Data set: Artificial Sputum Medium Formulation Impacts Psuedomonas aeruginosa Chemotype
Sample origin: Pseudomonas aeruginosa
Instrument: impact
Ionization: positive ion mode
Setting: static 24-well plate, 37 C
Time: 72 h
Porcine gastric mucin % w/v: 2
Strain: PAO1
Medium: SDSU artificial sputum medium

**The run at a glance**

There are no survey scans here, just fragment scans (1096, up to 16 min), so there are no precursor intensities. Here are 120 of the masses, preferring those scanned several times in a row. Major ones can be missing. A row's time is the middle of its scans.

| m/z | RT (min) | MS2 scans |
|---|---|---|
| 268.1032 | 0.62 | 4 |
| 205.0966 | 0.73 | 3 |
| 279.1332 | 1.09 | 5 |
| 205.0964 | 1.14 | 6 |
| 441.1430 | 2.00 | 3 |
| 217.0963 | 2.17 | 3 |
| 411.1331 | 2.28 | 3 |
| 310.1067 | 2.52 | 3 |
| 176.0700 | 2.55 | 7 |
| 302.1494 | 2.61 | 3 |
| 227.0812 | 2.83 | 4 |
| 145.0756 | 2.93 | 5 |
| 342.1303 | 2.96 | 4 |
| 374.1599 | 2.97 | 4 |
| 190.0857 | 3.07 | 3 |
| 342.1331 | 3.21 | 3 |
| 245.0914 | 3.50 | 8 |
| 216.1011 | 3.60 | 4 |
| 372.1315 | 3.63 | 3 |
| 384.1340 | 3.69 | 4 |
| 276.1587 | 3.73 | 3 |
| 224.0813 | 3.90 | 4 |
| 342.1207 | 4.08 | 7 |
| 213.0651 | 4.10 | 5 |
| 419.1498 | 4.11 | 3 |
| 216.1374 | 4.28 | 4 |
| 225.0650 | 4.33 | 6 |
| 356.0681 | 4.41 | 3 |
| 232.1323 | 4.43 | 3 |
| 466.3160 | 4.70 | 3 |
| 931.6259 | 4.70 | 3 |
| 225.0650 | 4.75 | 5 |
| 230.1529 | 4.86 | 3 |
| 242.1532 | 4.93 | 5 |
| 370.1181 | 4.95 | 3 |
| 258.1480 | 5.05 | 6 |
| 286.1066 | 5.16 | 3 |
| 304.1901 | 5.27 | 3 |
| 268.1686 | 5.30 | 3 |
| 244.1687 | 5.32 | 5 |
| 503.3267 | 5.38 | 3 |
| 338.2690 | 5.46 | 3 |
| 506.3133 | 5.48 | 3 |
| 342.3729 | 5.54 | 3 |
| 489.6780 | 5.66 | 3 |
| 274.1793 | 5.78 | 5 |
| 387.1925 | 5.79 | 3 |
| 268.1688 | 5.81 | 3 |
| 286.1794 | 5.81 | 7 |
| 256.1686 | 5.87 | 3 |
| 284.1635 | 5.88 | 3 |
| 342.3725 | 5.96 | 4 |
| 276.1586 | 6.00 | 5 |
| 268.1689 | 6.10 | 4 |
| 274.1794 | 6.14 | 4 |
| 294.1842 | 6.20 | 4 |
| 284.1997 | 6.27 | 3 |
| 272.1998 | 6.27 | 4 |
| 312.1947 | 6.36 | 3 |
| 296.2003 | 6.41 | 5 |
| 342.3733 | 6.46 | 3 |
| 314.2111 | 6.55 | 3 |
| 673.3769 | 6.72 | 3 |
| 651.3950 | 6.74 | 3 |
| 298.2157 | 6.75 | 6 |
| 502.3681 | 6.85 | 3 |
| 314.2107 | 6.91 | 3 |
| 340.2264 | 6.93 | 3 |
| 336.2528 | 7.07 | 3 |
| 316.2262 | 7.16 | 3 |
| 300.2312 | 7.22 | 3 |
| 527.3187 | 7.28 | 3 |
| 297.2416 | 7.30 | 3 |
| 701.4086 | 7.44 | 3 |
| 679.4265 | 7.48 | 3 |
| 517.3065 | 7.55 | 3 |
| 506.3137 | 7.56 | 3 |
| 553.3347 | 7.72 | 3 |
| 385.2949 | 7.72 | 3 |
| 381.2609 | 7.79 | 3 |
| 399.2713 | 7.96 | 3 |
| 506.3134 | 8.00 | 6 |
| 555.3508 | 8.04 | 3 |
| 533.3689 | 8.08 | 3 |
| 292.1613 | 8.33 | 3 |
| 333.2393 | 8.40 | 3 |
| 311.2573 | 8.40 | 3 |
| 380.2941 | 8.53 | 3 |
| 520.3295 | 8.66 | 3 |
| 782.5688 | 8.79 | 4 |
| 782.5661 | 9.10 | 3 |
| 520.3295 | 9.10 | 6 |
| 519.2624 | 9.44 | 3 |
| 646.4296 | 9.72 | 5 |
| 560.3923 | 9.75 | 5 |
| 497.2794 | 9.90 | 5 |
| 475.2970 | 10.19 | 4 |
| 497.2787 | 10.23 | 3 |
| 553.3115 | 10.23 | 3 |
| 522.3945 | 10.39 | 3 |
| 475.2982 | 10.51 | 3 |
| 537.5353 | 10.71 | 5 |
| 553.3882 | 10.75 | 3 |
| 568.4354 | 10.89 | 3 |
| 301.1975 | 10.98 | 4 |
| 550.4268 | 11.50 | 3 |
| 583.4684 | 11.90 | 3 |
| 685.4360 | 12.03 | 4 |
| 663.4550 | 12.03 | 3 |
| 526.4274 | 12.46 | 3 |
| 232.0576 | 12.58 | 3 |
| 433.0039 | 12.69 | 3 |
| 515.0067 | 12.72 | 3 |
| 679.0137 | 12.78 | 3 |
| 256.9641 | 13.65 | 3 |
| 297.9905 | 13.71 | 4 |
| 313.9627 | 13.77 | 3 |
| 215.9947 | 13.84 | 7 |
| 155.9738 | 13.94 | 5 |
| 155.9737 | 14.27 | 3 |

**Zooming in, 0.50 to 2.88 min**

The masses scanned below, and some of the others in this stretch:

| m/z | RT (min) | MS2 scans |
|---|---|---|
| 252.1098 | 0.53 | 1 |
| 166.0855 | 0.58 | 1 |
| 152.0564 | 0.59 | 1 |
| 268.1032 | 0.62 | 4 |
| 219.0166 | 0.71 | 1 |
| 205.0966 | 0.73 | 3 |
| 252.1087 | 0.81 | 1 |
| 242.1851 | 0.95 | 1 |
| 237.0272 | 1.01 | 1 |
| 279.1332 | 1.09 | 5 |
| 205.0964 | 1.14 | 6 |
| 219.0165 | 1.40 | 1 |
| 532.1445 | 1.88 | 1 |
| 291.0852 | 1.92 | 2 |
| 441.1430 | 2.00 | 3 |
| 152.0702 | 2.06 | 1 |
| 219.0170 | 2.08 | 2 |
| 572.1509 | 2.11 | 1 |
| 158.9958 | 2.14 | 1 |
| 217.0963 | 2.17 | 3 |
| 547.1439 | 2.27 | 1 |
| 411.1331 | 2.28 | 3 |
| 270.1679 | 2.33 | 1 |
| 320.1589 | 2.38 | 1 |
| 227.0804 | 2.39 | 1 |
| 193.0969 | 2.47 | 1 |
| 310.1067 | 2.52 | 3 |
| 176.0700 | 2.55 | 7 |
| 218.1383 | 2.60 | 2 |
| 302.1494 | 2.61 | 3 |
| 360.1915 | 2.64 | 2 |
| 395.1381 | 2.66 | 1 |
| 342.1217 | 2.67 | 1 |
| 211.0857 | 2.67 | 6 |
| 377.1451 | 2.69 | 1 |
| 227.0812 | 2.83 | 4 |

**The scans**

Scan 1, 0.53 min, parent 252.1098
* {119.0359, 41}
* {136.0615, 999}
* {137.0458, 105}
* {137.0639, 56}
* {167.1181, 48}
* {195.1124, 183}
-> [M+H]+ of C10H13N5O3; a weak lead is Deoxyadenosine, Nc1ncnc2c1ncn2C1CC(O)C(CO)O1 or something close to it.
Annotated peaks: 137.0458 = C5H5N4O+; 136.0615 = C5H6N5+
Chance of each structure for C10H13N5O3 [M+H]+: Deoxyadenosine, Nc1ncnc2c1ncn2C1CC(O)C(CO)O1, p=41%; 5'-deoxyadenosine, CC1OC(n2cnc3c(N)ncnc32)C(O)C1O, p=6%; cordycepin, Nc1ncnc2c1ncn2C1OC(CO)CC1O, p=5%; none of these, p=48%

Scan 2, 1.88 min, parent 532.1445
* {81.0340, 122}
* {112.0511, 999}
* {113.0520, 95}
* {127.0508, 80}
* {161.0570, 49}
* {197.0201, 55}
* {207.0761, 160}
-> [M+H]+ of C19H26N5O11P; a weak lead is Cc1cn(C2CC(O)C(COP(=O)(O)OC3CC(n4ccc(N)nc4=O)OC3CO)O2)c(=O)[nH]c1=O or something close to it.
Annotated peaks: 207.0761 = C10H11N2O3+; 197.0201 = C5H10O6P+; 127.0508 = C3H12O3P+; 81.0340 = C5H5O+
Chance of each structure for C19H26N5O11P [M+H]+: Cc1cn(C2CC(O)C(COP(=O)(O)OC3CC(n4ccc(N)nc4=O)OC3CO)O2)c(=O)[nH]c1=O, p=24%; Cc1cn(C2CC(OP(=O)(O)OCC3OC(n4ccc(N)nc4=O)CC3O)C(CO)O2)c(=O)[nH]c1=O, p=24%; none of these, p=52%

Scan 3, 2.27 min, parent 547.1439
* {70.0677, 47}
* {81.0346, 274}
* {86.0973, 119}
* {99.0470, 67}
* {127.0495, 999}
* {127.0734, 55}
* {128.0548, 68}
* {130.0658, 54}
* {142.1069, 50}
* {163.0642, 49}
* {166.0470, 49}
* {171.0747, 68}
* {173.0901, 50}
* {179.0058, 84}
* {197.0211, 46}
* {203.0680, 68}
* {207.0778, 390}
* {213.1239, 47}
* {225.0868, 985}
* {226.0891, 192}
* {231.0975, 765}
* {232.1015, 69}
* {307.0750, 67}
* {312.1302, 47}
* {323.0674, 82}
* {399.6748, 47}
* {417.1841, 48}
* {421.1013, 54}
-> Best ion formula, uncertain: C20H28N4O12P+. This scan alone may not settle the call.
Annotated peaks: 312.1302 = C10H23N3O6P+; 307.0750 = C10H15N2O9+; 213.1239 = C8H22O4P+; 127.0495 = C5H7N2O2+
Chance of each structure for C20H27N4O12P [M+H]+: Cc1cn(C2CC(O)C(COP(=O)(O)OC3CC(n4cc(C)c(=O)[nH]c4=O)OC3CO)O2)c(=O)[nH]c1=O, p=27%; Cc1cn(C2CC(O)C(COP(=O)(O)OCC3OC(n4cc(C)c(=O)[nH]c4=O)CC3O)O2)c(=O)[nH]c1=O, p=15%; Cc1cn(C2CC(OP(=O)(O)OC3CC(n4cc(C)c(=O)[nH]c4=O)OC3CO)C(CO)O2)c(=O)[nH]c1=O, p=14%; none of these, p=44%

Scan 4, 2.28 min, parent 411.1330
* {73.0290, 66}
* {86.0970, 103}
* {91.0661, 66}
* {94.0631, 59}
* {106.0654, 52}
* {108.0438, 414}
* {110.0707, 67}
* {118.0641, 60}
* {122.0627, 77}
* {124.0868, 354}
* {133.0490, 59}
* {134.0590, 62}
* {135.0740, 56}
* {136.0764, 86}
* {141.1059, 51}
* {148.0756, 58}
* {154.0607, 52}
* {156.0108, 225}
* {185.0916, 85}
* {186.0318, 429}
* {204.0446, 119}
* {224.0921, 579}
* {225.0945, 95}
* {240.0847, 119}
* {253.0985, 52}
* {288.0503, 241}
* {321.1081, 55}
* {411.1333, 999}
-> Ion C17H23N4O6S+, likely [M+H]+ of C17H22N4O6S; structure open.
Annotated peaks: 411.1333 = C17H23N4O6S+ (precursor); 321.1081 = C15H17N2O6+ (loss of C2H6N2S); 288.0503 = C14H10NO6+; 253.0985 = C12H17N2O2S+; 224.0921 = C11H14NO4+; 186.0318 = C6H8N3O2S+; 185.0916 = C8H13N2O3+; 156.0108 = C6H6NO2S+; 154.0607 = C6H8N3O2+; 148.0756 = C9H10NO+; 134.0590 = C8H8NO+; 133.0490 = C5H9O4+; 124.0868 = C6H10N3+; 122.0627 = C4H12NOS+; 118.0641 = C8H8N+; 110.0707 = C5H8N3+; 108.0438 = C6H6NO+; 106.0654 = C7H8N+; 86.0970 = C5H12N+; 73.0290 = C3H5O2+
Chance of each structure for C17H22N4O6S [M+H]+: Cc1cc(C)nc(NS(=O)(=O)c2ccc(NC3OCC(O)C(O)C3O)cc2)n1 (in silico), p=17%; none of these, p=83%

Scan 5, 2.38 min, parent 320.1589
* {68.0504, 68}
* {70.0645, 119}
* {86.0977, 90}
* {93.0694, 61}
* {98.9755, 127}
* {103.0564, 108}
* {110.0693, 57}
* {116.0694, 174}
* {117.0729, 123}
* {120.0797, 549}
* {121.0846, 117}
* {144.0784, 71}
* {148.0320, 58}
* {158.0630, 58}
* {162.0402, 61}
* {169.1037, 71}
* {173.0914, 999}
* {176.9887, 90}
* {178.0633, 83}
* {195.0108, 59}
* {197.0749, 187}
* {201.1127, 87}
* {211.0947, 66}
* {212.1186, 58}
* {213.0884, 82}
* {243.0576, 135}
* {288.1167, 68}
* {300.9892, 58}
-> Best ion formula, uncertain: C16H22N3O4+. Class: Carboxylic acids and derivatives.
Annotated peaks: 173.0914 = C7H13N2O3+; 120.0797 = C8H10N+; 116.0694 = C5H10NO2+; 93.0694 = C7H9+; 70.0645 = C4H8N+
Chance of each structure for C16H21N3O4 [M+H]+: Phe-Pro-Gly, NC(Cc1ccccc1)C(=O)N1CCCC1C(=O)NCC(=O)O, p=21%; Phe-Gly-Pro, NC(Cc1ccccc1)C(=O)NCC(=O)N1CCCC1C(=O)O, p=13%; Gly-Phe-Pro, NCC(=O)NC(Cc1ccccc1)C(=O)N1CCCC1C(=O)O, p=4%; none of these, p=62%

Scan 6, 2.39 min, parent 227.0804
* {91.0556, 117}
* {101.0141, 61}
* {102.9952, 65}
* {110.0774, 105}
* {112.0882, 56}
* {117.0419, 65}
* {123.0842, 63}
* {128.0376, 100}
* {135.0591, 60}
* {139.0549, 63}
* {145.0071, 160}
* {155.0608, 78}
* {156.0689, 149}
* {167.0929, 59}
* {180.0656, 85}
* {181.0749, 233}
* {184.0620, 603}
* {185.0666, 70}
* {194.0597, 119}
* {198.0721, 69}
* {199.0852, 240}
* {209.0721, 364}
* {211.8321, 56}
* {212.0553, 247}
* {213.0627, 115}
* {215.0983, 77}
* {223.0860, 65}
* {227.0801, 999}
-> Ion C13H11N2O2+, likely [M+H]+ of C13H10N2O2; structure open.

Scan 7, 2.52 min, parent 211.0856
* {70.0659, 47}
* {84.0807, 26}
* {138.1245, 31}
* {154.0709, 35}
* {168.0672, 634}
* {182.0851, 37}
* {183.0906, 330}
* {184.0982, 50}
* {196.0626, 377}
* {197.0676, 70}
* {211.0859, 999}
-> Likely Pyocyanin, C[n+]1c2ccccc2nc2c([O-])cccc21 (C13H10N2O, [M+H]+). Class: Diazanaphthalenes.
Annotated peaks: 211.0859 = C13H11N2O+ (precursor); 196.0626 = C12H8N2O+•; 183.0906 = C12H11N2+ (loss of CO); 168.0672 = C11H8N2+•
Chance of each structure for C13H10N2O [M+H]+: Pyocyanin, C[n+]1c2ccccc2nc2c([O-])cccc21, p=88%; none of these, p=12%

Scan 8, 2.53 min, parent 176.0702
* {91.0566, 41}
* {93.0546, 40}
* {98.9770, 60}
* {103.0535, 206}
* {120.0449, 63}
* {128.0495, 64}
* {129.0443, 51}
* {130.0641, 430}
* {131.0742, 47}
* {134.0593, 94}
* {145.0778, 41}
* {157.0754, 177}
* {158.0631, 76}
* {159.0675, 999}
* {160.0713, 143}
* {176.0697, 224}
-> Ion C10H10NO2+, likely [M+H]+ of C10H9NO2; structure open. This scan alone may not settle the call.
Annotated peaks: 176.0697 = C10H10NO2+ (precursor); 159.0675 = C10H9NO+•; 134.0593 = C8H8NO+ (loss of C2H2O); 130.0641 = C9H8N+ (loss of CH2O2); 128.0495 = C9H6N+ (loss of CH4O2); 120.0449 = C7H6NO+ (loss of C3H4O); 103.0535 = C8H7+ (loss of C2H3NO2)
Chance of each structure for C10H9NO2 [M+H]+: 6-Methoxyquinoline N-oxide, COc1ccc2c(ccc[n+]2[O-])c1, p=8%; Cc1cc(O)c2ccccc2[n+]1[O-] (in silico), p=6%; 2-methoxy-1-oxidoquinolin-1-ium, COc1ccc2ccccc2[n+]1[O-], p=3%; none of these, p=83%

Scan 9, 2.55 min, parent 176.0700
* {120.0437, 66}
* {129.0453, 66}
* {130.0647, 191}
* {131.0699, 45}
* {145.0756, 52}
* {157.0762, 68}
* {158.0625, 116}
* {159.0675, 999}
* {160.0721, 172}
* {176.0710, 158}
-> Ion C10H10NO2+, likely [M+H]+ of C10H9NO2; structure open. This scan alone may not settle the call.
Annotated peaks: 176.0710 = C10H10NO2+ (precursor); 159.0675 = C10H9NO+•; 130.0647 = C9H8N+ (loss of CH2O2); 120.0437 = C7H6NO+ (loss of C3H4O)
Chance of each structure for C10H9NO2 [M+H]+: 6-Methoxyquinoline N-oxide, COc1ccc2c(ccc[n+]2[O-])c1, p=8%; Cc1cc(O)c2ccccc2[n+]1[O-] (in silico), p=6%; 2-methoxy-1-oxidoquinolin-1-ium, COc1ccc2ccccc2[n+]1[O-], p=3%; none of these, p=83%

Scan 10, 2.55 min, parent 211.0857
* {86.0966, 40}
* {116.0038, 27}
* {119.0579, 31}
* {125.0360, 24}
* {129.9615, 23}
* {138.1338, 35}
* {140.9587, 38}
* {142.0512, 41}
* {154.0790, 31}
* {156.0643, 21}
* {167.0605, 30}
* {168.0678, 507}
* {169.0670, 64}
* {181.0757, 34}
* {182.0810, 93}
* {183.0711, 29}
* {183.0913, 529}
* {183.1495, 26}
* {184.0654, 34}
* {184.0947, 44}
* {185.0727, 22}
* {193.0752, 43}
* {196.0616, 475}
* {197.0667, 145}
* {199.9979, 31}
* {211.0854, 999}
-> Likely Pyocyanin, C[n+]1c2ccccc2nc2c([O-])cccc21 (C13H10N2O, [M+H]+). Class: Diazanaphthalenes.
Annotated peaks: 211.0854 = C13H11N2O+ (precursor); 196.0616 = C12H8N2O+•; 193.0752 = C13H9N2+ (loss of H2O); 183.0913 = C12H11N2+ (loss of CO); 181.0757 = C12H9N2+ (loss of CH2O); 168.0678 = C11H8N2+•; 167.0605 = C11H7N2+ (loss of C2H4O)
Chance of each structure for C13H10N2O [M+H]+: Pyocyanin, C[n+]1c2ccccc2nc2c([O-])cccc21, p=87%; none of these, p=13%

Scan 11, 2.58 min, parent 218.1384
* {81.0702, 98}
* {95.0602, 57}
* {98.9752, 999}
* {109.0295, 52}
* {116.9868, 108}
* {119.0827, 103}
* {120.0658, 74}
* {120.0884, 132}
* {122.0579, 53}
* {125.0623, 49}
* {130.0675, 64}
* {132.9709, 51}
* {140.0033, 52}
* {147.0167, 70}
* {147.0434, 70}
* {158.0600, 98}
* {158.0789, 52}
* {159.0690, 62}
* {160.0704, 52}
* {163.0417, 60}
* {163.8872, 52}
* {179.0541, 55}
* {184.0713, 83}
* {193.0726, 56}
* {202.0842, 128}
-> Best ion formula, uncertain: C10H20NO4+. Some main peaks are unassigned, so the spectrum may be mixed.

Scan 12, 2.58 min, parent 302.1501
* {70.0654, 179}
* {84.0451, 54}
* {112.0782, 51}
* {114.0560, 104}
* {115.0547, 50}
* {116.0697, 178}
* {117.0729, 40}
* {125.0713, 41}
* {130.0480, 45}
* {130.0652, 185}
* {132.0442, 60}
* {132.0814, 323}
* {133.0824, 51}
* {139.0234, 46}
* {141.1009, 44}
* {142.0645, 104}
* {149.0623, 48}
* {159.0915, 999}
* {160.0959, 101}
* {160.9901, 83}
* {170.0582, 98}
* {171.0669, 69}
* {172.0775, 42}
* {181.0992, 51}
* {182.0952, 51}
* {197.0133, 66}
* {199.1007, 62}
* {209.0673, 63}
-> [M+H]+ of C16H19N3O3; probably trp-pro, NC(Cc1c[nH]c2ccccc12)C(=O)N1CCCC1C(=O)O or a near isomer. Class: Carboxylic acids and derivatives.
Annotated peaks: 182.0952 = C13H12N+; 159.0915 = C10H11N2+; 142.0645 = C10H8N+; 141.1009 = C7H13N2O+; 132.0442 = C8H6NO+; 130.0652 = C9H8N+; 125.0713 = C6H9N2O+; 116.0697 = C5H10NO2+; 115.0547 = C9H7+; 84.0451 = C4H6NO+; 70.0654 = C4H8N+

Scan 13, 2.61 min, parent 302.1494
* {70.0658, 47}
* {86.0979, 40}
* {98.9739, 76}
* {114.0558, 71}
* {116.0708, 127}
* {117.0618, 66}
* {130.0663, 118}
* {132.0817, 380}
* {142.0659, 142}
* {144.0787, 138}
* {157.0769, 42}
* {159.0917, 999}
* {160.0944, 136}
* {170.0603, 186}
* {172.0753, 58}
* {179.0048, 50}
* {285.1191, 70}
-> [M+H]+ of C16H19N3O3; a weak lead is trp-pro, NC(Cc1c[nH]c2ccccc12)C(=O)N1CCCC1C(=O)O or something close to it. Class: Carboxylic acids and derivatives. This scan alone may not settle the call.
Annotated peaks: 172.0753 = C11H10NO+; 170.0603 = C11H8NO+; 159.0917 = C10H11N2+; 116.0708 = C5H10NO2+; 70.0658 = C4H8N+
Chance of each structure for C16H19N3O3 [M+H]+: trp-pro, NC(Cc1c[nH]c2ccccc12)C(=O)N1CCCC1C(=O)O, p=39%; NC(Cc1cc2ccccc2[nH]1)C(=O)N1CCCC1C(=O)O, p=3%; none of these, p=58%

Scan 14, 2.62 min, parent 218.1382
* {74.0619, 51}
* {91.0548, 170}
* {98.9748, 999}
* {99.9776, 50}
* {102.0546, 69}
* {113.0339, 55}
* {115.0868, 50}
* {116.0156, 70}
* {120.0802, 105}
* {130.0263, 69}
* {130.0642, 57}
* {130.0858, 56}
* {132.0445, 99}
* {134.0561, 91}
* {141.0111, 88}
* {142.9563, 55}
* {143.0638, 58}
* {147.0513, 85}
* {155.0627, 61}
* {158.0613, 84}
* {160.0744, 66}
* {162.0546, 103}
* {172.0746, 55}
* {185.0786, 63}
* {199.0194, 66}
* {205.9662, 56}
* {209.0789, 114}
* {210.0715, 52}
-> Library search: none. Formula: undetermined. By mass alone: 102.0546 C4H8NO2+.

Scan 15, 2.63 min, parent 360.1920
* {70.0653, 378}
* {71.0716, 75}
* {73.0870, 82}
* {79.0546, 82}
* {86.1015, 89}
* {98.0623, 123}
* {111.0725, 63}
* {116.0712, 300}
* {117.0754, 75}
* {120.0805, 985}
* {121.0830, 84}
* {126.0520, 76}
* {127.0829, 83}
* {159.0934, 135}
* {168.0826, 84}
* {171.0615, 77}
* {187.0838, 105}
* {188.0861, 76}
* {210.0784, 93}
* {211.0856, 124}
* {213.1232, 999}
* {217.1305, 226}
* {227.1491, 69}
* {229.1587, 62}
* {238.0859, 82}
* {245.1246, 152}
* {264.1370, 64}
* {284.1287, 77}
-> Ion C19H26N3O4+, likely [M+H]+ of C19H25N3O4; structure open.
Annotated peaks: 284.1287 = C17H18NO3+ (loss of C2H8N2O); 264.1370 = C18H18NO+; 229.1587 = C16H21O+; 213.1232 = C10H17N2O3+; 211.0856 = C13H11N2O+; 120.0805 = C8H10N+; 116.0712 = C5H10NO2+; 79.0546 = C6H7+; 70.0653 = C4H8N+
Chance of each structure for C19H25N3O4 [M+H]+: Phe-Pro-Pro, NC(Cc1ccccc1)C(=O)N1CCCC1C(=O)N1CCCC1C(=O)O, p=43%; Pro-Phe-Pro, O=C(NC(Cc1ccccc1)C(=O)N1CCCC1C(=O)O)C1CCCN1, p=11%; none of these, p=46%

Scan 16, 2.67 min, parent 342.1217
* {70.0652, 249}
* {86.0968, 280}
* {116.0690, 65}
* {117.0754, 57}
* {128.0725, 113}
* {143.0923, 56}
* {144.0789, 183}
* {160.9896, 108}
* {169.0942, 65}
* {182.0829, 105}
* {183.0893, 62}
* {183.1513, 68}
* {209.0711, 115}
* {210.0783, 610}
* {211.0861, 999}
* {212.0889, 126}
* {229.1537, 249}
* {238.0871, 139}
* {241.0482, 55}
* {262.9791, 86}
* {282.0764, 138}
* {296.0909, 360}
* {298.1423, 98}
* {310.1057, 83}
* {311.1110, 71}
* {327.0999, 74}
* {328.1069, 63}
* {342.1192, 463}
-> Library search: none. Formula: undetermined. By mass alone: 86.0968 C5H12N+, 70.0652 C4H8N+. Commonly read as 86.0968 (leucine or isoleucine immonium), 70.0652 (proline immonium), though other structures fit.

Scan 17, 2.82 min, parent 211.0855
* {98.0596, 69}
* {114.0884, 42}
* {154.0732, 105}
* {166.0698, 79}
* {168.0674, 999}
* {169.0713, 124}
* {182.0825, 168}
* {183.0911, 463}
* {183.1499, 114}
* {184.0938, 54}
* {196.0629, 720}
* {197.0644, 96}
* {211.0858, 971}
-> Ion formula C13H11N2O+; adduct and structure open. This scan alone may not settle the call.
Annotated peaks: 211.0858 = C13H11N2O+ (precursor); 196.0629 = C12H8N2O+•; 183.0911 = C12H11N2+ (loss of CO); 182.0825 = C12H10N2+•; 168.0674 = C11H8N2+•

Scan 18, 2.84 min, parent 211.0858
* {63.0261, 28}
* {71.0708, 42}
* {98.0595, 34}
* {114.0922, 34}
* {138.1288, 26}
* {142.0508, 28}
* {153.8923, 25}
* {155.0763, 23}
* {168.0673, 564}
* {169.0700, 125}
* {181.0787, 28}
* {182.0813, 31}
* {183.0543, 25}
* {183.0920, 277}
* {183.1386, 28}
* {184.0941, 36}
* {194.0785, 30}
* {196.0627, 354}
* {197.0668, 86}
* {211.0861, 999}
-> Ion C13H11N2O+, likely [M+H]+ of C13H10N2O; structure open. This scan alone may not settle the call.
Annotated peaks: 211.0861 = C13H11N2O+ (precursor); 196.0627 = C12H8N2O+•; 183.0920 = C12H11N2+ (loss of CO); 183.0543 = C11H7N2O+ (loss of C2H4); 168.0673 = C11H8N2+•
Chance of each structure: Pyocyanin, C[n+]1c2ccccc2nc2c([O-])cccc21 as [M+H]+, p=27%; C[n+]1c2ccccc2nc2cc(O)ccc21 as [M]+, p=4%; none of these, p=69%

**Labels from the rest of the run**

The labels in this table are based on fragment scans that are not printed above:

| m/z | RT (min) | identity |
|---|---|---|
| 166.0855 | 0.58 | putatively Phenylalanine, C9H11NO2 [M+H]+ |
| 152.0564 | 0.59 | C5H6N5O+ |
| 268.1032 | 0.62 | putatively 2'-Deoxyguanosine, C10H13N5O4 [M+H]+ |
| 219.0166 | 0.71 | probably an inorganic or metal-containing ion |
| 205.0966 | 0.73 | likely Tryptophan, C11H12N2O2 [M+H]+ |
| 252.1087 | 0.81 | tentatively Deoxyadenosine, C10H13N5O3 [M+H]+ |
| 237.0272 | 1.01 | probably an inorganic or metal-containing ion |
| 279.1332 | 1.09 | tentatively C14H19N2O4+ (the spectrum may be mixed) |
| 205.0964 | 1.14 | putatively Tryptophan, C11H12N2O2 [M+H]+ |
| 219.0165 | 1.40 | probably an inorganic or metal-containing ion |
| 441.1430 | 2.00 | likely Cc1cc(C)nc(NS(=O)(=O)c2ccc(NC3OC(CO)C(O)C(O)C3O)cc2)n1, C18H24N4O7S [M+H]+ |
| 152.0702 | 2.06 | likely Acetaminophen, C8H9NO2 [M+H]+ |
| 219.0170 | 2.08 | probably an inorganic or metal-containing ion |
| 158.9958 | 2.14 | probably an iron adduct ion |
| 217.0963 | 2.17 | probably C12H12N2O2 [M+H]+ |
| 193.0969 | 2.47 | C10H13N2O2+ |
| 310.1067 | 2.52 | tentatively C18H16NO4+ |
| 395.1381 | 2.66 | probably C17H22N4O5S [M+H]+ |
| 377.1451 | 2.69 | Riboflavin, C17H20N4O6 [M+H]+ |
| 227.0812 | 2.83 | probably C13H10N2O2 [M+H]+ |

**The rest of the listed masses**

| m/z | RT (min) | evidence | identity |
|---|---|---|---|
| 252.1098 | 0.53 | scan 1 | tentatively Deoxyadenosine or an isomer, C10H13N5O3 [M+H]+ |
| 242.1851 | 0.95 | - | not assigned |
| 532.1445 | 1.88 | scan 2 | tentatively Cc1cn(C2CC(O)C(COP(=O)(O)OC3CC(n4ccc(N)nc4=O)OC3CO)O2)c(=O)[nH]c1=O or an isomer, C19H26N5O11P [M+H]+ |
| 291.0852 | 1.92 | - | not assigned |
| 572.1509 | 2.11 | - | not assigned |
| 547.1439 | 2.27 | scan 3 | tentatively C20H28N4O12P+ |
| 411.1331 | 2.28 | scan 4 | probably C17H22N4O6S [M+H]+ |
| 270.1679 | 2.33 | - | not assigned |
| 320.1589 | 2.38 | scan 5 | tentatively C16H22N3O4+ |
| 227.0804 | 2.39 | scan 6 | probably C13H10N2O2 [M+H]+ |
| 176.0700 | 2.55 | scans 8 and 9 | probably C10H9NO2 [M+H]+ |
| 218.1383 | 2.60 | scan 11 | tentatively C10H20NO4+ (the spectrum may be mixed) |
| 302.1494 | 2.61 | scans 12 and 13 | likely trp-pro or an isomer, C16H19N3O3 [M+H]+ |
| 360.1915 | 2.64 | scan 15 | probably C19H25N3O4 [M+H]+ |
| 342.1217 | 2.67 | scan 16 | not assigned |
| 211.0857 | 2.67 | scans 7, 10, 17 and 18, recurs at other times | likely Pyocyanin, C13H10N2O [M+H]+ (perhaps background, or a peak's tail) |